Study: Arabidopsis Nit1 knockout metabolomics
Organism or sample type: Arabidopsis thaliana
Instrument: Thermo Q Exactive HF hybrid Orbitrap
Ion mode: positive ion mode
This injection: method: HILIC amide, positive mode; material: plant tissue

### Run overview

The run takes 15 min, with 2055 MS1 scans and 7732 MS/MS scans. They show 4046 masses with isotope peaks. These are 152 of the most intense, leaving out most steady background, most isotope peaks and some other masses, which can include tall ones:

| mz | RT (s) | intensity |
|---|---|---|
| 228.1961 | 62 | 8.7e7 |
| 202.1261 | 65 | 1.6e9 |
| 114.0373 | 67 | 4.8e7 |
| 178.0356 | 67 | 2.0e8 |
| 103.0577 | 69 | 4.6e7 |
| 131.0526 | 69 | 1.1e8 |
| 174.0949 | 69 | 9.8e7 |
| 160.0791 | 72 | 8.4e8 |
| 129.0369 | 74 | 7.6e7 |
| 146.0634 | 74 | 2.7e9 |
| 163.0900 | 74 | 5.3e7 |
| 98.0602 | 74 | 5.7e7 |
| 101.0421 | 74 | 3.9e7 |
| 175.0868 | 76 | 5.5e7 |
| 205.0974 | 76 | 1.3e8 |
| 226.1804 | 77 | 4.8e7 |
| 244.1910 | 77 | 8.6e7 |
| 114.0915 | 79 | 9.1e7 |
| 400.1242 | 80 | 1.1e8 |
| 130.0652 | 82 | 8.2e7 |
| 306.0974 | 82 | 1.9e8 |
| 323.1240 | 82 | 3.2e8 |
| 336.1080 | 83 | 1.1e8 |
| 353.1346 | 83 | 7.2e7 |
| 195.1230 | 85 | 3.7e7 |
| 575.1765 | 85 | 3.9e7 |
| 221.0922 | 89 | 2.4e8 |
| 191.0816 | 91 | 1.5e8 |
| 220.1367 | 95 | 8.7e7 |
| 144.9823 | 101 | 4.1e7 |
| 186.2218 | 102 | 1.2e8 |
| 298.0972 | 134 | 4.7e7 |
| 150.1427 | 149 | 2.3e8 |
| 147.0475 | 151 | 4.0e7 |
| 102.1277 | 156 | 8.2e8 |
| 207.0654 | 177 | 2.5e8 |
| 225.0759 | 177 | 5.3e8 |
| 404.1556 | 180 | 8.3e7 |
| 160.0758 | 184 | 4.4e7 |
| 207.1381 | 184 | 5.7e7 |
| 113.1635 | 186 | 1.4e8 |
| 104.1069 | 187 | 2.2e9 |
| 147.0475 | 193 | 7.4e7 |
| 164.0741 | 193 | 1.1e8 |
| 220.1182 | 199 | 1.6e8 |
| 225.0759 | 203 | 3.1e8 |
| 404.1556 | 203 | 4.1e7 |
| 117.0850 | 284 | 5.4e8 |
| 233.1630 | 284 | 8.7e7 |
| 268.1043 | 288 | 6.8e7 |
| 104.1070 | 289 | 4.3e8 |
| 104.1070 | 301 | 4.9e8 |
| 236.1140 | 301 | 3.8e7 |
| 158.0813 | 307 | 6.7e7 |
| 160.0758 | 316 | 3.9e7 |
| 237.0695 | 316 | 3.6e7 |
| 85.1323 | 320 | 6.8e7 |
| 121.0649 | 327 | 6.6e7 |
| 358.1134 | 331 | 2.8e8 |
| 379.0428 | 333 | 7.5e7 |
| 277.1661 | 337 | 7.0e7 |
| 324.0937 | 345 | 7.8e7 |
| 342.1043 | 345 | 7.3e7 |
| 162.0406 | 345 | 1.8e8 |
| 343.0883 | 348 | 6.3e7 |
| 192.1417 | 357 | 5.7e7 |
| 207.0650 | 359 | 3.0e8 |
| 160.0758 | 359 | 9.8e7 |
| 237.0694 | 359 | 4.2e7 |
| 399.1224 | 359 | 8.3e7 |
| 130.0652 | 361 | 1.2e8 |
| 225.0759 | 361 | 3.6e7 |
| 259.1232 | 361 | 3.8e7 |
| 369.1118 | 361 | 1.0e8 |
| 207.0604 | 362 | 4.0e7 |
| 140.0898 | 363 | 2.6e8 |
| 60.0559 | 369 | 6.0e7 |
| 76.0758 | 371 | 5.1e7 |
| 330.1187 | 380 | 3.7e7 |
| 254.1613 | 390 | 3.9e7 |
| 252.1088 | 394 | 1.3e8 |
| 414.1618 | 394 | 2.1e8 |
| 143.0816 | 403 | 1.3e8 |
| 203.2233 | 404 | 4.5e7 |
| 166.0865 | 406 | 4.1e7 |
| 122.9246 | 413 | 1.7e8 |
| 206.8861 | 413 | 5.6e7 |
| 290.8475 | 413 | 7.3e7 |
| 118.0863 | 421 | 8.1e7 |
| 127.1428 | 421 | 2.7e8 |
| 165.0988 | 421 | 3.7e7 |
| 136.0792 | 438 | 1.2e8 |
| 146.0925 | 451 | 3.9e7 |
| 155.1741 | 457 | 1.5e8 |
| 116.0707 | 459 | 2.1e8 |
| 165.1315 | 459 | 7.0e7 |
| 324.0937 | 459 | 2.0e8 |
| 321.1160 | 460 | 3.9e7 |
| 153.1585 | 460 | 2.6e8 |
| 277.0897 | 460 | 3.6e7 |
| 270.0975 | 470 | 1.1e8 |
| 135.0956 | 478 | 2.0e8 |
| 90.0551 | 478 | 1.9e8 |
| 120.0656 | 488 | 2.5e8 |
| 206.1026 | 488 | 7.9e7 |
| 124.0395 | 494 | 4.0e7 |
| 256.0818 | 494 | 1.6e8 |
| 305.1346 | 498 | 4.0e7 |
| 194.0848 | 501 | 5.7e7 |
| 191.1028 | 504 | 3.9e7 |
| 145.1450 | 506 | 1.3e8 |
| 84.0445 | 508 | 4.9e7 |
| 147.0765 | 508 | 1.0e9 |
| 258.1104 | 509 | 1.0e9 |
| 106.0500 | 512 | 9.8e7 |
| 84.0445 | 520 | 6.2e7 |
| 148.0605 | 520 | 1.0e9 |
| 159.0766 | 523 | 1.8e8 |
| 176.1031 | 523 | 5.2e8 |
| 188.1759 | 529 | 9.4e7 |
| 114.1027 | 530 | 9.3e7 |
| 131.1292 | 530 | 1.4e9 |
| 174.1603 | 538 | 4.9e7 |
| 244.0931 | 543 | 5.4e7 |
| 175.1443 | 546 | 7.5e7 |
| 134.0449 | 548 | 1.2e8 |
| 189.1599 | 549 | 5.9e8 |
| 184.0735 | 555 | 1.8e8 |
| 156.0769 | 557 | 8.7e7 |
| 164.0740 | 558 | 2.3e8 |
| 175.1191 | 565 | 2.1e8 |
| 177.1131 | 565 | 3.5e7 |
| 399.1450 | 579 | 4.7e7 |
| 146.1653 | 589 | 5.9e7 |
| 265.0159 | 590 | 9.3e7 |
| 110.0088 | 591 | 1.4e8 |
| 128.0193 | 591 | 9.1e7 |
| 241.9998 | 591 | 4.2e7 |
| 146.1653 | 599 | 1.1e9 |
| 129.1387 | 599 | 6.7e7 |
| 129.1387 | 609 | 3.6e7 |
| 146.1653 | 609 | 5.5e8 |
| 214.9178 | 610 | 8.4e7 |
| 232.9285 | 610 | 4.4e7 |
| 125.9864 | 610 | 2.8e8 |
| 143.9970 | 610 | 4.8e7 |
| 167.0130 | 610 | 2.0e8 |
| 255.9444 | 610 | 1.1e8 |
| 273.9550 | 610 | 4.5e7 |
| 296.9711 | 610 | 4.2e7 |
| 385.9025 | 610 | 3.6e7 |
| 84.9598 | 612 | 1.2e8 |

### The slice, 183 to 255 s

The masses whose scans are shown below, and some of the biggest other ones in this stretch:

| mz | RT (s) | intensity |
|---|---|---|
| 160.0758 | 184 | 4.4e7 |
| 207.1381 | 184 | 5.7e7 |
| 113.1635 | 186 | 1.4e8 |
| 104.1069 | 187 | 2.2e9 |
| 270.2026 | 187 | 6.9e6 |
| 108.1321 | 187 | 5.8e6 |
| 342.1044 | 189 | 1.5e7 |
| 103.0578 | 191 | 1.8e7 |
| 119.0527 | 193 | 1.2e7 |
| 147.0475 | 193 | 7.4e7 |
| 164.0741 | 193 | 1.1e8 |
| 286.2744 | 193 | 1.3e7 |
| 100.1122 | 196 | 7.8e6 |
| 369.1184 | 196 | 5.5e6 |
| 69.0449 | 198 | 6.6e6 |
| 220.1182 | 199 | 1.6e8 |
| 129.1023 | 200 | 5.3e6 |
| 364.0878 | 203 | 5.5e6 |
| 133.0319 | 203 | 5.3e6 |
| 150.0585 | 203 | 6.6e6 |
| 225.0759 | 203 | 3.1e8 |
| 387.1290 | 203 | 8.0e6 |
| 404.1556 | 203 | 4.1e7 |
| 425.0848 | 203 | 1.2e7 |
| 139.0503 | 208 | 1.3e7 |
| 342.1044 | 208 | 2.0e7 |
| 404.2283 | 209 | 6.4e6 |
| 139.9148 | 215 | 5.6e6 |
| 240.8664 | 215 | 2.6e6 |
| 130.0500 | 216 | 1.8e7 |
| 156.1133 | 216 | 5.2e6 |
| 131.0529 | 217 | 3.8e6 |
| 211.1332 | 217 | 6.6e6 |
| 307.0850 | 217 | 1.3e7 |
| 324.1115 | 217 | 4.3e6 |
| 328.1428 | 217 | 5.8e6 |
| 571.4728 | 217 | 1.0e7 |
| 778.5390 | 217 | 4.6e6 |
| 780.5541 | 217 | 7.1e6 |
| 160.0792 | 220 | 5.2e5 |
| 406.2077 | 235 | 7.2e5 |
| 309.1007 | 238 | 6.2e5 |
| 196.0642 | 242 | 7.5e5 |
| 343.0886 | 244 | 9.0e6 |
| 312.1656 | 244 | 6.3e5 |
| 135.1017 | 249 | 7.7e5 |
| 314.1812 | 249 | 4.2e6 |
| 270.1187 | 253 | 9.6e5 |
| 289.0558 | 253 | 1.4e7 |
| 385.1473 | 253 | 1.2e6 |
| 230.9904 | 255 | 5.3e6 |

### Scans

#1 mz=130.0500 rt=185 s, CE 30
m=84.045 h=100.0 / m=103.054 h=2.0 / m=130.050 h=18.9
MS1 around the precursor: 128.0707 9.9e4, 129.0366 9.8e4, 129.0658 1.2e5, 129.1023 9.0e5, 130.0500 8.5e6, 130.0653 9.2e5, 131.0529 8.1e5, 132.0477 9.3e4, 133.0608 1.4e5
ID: C5H8NO3+; most likely C5H7NO3 as [M+H]+. No structure assigned. Estimated probability 0.71.
Chance of each structure for C5H7NO3 [M+H]+:
Pyroglutamic acid, O=C1CCC(C(=O)O)N1 (0.15)
none of these (0.85)

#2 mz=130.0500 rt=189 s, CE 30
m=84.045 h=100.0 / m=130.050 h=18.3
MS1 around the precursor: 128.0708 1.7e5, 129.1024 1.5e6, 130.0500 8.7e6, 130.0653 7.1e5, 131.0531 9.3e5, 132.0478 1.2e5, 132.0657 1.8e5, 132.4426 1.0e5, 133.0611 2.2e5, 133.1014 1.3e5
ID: C5H8NO3+; most likely C5H7NO3 as [M+H]+. No structure assigned. A better scan would help confirm this. Estimated probability 0.73.
Chance of each structure for C5H7NO3 [M+H]+:
Pyroglutamic acid, O=C1CCC(C(=O)O)N1 (0.27)
2-methylidene-1,3-oxazolidine-4-carboxylic acid, C=C1NC(C(=O)O)CO1 (0.04)
6-oxa-1-azabicyclo[3.1.0]hexane-2-carboxylic acid, O=C(O)C1CCC2ON21 (0.03)
none of these (0.66)

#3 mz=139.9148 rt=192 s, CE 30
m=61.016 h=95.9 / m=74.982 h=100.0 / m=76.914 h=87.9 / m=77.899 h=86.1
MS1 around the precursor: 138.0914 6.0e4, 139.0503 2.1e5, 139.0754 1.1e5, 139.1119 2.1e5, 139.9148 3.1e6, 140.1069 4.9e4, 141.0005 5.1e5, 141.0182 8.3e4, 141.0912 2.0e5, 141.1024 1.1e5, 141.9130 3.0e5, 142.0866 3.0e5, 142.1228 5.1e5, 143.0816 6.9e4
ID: Reads as inorganic or metal-containing ion. Estimated probability 0.65.

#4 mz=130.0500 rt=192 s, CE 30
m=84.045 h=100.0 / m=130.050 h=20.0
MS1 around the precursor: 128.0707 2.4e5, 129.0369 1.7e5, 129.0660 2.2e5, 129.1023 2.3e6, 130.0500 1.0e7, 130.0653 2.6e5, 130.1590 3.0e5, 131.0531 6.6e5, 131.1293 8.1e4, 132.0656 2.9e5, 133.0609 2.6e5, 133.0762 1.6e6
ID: Composition C5H8NO3+; not identified further. A better scan would help confirm this. Estimated probability 0.98.
Chance of each structure for C5H7NO3 [M+H]+:
Pyroglutamic acid, O=C1CCC(C(=O)O)N1 (0.30)
(3-methyl-4-oxoazetidin-2-yl) formate, CC1C(=O)NC1OC=O (0.04)
none of these (0.66)

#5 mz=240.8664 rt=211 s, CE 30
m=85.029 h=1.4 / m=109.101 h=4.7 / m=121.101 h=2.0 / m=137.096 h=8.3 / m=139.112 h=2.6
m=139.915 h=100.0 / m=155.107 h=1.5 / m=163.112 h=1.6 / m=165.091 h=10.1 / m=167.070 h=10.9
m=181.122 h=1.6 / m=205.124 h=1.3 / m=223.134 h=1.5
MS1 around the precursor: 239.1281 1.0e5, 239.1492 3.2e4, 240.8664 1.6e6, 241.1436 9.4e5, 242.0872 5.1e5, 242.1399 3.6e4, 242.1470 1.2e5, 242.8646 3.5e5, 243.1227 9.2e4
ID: Not annotated.

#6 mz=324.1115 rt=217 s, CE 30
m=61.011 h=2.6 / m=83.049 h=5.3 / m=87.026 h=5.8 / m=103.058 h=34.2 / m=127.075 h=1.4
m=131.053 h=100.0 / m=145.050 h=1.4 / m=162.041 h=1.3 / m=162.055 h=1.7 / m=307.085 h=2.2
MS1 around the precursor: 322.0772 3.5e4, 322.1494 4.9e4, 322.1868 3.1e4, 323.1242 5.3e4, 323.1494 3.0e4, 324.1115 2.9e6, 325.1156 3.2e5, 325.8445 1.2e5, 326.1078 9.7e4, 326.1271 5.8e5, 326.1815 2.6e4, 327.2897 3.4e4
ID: Formula only (level 4): ion C12H22NO7S+; adduct uncertain.

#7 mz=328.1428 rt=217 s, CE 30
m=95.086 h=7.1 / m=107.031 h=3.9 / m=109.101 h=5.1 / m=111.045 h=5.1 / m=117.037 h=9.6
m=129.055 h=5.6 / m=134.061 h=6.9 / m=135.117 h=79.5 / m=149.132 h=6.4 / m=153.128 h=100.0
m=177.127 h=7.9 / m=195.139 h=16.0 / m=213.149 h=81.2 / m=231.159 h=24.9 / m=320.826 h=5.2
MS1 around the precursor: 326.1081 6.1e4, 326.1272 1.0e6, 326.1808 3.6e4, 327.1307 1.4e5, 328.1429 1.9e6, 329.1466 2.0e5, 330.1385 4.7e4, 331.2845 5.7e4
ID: C12H26NO7S+; most likely C12H22O7S as [M+NH4]+. No structure assigned. Estimated probability 0.78.

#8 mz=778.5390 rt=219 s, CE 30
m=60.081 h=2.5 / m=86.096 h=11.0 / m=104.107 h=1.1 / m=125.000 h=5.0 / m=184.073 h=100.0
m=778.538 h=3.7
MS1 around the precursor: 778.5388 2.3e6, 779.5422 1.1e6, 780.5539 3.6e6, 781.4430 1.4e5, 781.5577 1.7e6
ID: Level 3: PC 36:6 | C44H76NO8P | [M+H]+.

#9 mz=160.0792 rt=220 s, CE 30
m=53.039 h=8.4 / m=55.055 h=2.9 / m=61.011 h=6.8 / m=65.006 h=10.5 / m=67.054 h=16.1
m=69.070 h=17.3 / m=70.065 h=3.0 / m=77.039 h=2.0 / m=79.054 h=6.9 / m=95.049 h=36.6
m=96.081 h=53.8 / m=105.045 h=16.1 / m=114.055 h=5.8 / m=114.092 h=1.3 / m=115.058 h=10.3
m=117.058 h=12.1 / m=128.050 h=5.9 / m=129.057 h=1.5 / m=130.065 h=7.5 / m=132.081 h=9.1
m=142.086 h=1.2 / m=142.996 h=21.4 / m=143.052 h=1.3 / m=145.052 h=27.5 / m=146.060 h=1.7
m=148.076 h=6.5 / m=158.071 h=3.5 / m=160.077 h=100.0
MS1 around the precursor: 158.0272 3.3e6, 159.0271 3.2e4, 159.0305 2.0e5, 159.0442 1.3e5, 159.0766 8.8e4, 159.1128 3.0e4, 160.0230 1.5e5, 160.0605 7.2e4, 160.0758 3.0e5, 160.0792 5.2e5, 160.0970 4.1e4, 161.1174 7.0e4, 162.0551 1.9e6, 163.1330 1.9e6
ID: By mass alone: 96.081 C6H10N+, 70.065 C4H8N+, 69.070 C5H9+, 67.054 C5H7+, 53.039 C4H5+. The spectrum may be mixed.

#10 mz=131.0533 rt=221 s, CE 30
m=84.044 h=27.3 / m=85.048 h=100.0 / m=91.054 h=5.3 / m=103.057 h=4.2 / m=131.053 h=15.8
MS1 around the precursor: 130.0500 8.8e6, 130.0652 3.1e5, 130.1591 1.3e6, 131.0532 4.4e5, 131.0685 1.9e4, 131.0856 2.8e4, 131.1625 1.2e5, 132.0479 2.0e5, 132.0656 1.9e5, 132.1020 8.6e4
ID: Composition C5H8NO3+; not identified further. The selected precursor is its M+1 isotope peak.

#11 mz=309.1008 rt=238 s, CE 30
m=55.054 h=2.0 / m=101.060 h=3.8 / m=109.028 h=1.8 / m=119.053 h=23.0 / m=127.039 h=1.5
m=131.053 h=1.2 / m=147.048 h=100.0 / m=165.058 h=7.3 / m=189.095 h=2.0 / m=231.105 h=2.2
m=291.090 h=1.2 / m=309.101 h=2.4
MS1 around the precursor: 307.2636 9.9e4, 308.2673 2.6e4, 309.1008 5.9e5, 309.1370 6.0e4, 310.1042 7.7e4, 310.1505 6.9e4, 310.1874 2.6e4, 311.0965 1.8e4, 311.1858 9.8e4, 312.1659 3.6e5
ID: Best ion formula, uncertain: C12H21O7S+. This ion alone may not settle the call. Estimated probability 0.65.

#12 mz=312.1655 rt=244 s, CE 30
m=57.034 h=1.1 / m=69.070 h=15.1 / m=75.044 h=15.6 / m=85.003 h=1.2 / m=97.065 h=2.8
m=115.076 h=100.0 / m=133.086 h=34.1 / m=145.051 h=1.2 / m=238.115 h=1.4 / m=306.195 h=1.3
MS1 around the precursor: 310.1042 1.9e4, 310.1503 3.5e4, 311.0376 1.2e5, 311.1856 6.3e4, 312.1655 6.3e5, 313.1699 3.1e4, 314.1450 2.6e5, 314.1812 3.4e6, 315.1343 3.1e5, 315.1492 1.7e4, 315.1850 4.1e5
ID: Composition C12H26NO8+; not identified further. Estimated probability 1.00.

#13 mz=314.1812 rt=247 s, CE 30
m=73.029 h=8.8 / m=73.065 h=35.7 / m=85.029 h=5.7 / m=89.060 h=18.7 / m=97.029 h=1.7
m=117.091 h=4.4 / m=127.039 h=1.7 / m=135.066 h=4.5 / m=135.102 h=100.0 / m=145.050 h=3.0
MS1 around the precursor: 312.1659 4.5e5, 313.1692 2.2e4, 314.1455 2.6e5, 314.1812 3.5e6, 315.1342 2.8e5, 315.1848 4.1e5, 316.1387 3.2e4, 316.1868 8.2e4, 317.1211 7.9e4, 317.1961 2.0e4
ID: C12H28NO8+; most likely C12H24O8 as [M+NH4]+. No structure assigned. Estimated probability 1.00.
Chance of each structure for C12H24O8 [M+NH4]+:
CCOCCOCCOC1OC(CO)C(O)C(O)C1O (in silico) (0.18)
none of these (0.82)

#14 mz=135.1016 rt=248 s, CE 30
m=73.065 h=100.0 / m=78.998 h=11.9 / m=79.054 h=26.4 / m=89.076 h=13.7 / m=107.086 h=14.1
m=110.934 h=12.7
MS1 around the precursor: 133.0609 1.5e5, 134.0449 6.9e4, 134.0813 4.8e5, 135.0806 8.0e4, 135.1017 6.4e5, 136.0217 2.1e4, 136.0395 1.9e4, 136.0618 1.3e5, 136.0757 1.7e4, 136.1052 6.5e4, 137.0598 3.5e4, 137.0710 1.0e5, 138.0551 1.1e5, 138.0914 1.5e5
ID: Comes out with scan 13, which has this ion among its fragments, so it may be a piece formed before the scan. Without that clue: Composition C6H15O3+; not identified further. Possibly formed in the source. Estimated probability 1.00.

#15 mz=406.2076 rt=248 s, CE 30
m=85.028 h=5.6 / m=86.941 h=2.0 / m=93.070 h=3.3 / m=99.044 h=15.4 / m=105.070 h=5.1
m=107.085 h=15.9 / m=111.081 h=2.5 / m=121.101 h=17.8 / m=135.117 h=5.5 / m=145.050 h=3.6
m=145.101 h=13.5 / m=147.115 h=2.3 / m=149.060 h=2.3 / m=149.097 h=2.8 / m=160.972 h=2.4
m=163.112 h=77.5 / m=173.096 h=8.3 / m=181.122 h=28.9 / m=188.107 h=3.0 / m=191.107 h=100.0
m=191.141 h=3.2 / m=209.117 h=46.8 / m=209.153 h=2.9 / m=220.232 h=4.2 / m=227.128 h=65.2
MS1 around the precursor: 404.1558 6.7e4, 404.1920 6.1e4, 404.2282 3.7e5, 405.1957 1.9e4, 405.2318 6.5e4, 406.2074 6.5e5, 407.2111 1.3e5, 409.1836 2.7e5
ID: C18H32NO9+; most likely C18H28O9 as [M+NH4]+. No structure assigned. Estimated probability 0.99.
Chance of each structure for C18H28O9 [M+NH4]+:
12:4+3O fatty acyl hexoside, O=C(O)CC1CCC(=O)C1CC=CCCOC1OC(CO)C(O)C(O)C1O (0.06)
CC=CC(CC1C(=O)CCC1CC(=O)O)OC1OC(CO)C(O)C(O)C1O (0.05)
none of these (0.89)

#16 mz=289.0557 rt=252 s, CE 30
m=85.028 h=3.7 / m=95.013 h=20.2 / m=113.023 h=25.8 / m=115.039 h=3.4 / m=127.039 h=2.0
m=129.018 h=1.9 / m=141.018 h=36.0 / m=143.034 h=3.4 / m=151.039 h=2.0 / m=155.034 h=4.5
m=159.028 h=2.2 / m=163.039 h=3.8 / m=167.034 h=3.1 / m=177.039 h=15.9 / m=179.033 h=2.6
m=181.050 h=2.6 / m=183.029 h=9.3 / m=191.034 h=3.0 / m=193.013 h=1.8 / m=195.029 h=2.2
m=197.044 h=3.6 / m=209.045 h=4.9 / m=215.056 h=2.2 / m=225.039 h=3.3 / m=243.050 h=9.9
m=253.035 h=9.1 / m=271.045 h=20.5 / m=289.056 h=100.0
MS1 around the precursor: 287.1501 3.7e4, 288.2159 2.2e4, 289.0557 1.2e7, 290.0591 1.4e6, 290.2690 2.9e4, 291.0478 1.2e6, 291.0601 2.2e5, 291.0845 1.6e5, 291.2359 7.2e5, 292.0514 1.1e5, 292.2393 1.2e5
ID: C11H13O9+; most likely C11H12O9 as [M+H]+. No structure assigned. Estimated probability 0.72.

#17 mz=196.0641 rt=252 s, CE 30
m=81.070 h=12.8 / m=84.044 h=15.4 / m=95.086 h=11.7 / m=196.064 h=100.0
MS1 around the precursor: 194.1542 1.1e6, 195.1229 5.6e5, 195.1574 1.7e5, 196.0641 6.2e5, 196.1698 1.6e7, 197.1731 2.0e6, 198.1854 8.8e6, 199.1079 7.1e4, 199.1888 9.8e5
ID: Likely MES, O=S(=O)(O)CCN1CCOCC1 (C6H13NO4S, [M+H]+). A better scan would help confirm this. Estimated probability 0.88. The spectrum may be mixed.
Chance of each structure for C6H13NO4S [M+H]+:
MES, O=S(=O)(O)CCN1CCOCC1 (0.88)
none of these (0.12)

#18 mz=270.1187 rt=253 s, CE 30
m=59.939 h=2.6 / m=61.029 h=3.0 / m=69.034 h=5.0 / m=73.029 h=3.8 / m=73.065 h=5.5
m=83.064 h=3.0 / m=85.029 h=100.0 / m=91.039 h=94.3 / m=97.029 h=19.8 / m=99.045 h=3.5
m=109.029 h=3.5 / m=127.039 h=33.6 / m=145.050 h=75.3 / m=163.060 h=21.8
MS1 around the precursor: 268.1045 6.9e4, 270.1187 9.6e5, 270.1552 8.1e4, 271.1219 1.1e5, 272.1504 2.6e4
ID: C9H20NO8+; most likely C9H16O8 as [M+NH4]+. No structure assigned. Estimated probability 0.99.

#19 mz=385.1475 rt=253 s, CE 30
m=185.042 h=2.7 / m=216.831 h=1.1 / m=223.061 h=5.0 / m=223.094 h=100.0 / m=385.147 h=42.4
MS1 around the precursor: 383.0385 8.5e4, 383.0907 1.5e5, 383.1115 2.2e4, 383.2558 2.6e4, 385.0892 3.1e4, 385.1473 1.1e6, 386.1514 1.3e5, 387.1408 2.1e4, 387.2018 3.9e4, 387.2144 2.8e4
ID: C16H26NaO9+; most likely C16H26O9 as [M+Na]+. No structure assigned. Estimated probability 0.99.

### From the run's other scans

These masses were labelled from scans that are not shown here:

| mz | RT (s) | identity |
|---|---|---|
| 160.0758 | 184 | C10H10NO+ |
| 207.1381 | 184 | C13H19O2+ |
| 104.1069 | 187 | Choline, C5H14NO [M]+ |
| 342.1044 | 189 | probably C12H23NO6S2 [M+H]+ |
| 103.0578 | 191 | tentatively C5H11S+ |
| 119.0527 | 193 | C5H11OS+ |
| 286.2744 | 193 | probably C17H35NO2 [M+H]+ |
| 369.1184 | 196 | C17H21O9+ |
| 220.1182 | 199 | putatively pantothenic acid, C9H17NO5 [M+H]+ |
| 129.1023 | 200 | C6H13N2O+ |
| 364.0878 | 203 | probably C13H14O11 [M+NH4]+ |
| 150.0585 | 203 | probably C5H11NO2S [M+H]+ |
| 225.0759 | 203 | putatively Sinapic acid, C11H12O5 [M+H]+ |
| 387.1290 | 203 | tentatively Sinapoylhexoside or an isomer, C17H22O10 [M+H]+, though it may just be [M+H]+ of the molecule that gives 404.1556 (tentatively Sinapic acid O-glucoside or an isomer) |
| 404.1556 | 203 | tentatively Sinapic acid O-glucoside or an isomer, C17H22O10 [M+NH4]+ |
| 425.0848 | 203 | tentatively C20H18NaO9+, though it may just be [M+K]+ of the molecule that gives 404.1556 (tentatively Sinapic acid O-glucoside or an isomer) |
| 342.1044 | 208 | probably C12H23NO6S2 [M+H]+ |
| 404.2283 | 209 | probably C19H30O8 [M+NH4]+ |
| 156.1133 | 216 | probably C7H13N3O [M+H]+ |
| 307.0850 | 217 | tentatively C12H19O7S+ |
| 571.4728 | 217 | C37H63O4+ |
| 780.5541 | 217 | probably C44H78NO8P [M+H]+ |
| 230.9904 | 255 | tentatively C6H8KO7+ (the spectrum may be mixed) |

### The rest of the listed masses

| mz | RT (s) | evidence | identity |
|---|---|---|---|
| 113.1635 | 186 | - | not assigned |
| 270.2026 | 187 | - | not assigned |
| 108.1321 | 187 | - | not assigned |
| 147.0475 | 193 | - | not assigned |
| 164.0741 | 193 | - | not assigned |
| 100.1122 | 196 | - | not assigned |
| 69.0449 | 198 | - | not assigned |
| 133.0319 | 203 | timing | probably [M+H-NH3]+ of the molecule that gives 150.0585 (C5H11NO2S) |
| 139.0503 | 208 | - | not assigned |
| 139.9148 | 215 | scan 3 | probably an inorganic or metal-containing ion |
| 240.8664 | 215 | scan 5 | not assigned |
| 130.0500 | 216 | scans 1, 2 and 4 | probably C5H7NO3 [M+H]+ |
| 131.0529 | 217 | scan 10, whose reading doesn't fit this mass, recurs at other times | not assigned (perhaps background, or a peak's tail) |
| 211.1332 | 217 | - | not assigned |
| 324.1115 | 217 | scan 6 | C12H22NO7S+ |
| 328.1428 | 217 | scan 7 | probably C12H22O7S [M+NH4]+ |
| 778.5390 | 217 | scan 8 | PC 36:6, C44H76NO8P [M+H]+ |
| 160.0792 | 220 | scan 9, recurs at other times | not assigned (perhaps background, or a peak's tail) |
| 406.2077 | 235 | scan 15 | probably C18H28O9 [M+NH4]+ |
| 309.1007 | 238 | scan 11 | tentatively C12H21O7S+ |
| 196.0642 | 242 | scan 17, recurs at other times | likely MES, C6H13NO4S [M+H]+ (the spectrum may be mixed), usually a lab contaminant (perhaps background, or a peak's tail) |
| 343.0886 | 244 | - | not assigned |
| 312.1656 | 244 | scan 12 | C12H26NO8+ |
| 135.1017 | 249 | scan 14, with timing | C6H15O3+, probably an in-source fragment of the molecule that gives 314.1812 (C12H24O8) |
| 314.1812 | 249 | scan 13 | probably C12H24O8 [M+NH4]+ |
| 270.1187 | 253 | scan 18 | probably C9H16O8 [M+NH4]+ |
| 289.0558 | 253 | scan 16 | probably C11H12O9 [M+H]+ |
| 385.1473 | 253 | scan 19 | probably C16H26O9 [M+Na]+ |

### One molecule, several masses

- At 203 s, 2 masses probably come from one molecule, C5H11NO2S: 150.0585 [M+H]+ and 133.0319 [M+H-NH3]+.
- At 249 s, 2 masses probably come from one molecule, C12H24O8: 314.1812 [M+NH4]+ and 135.1017 fragment.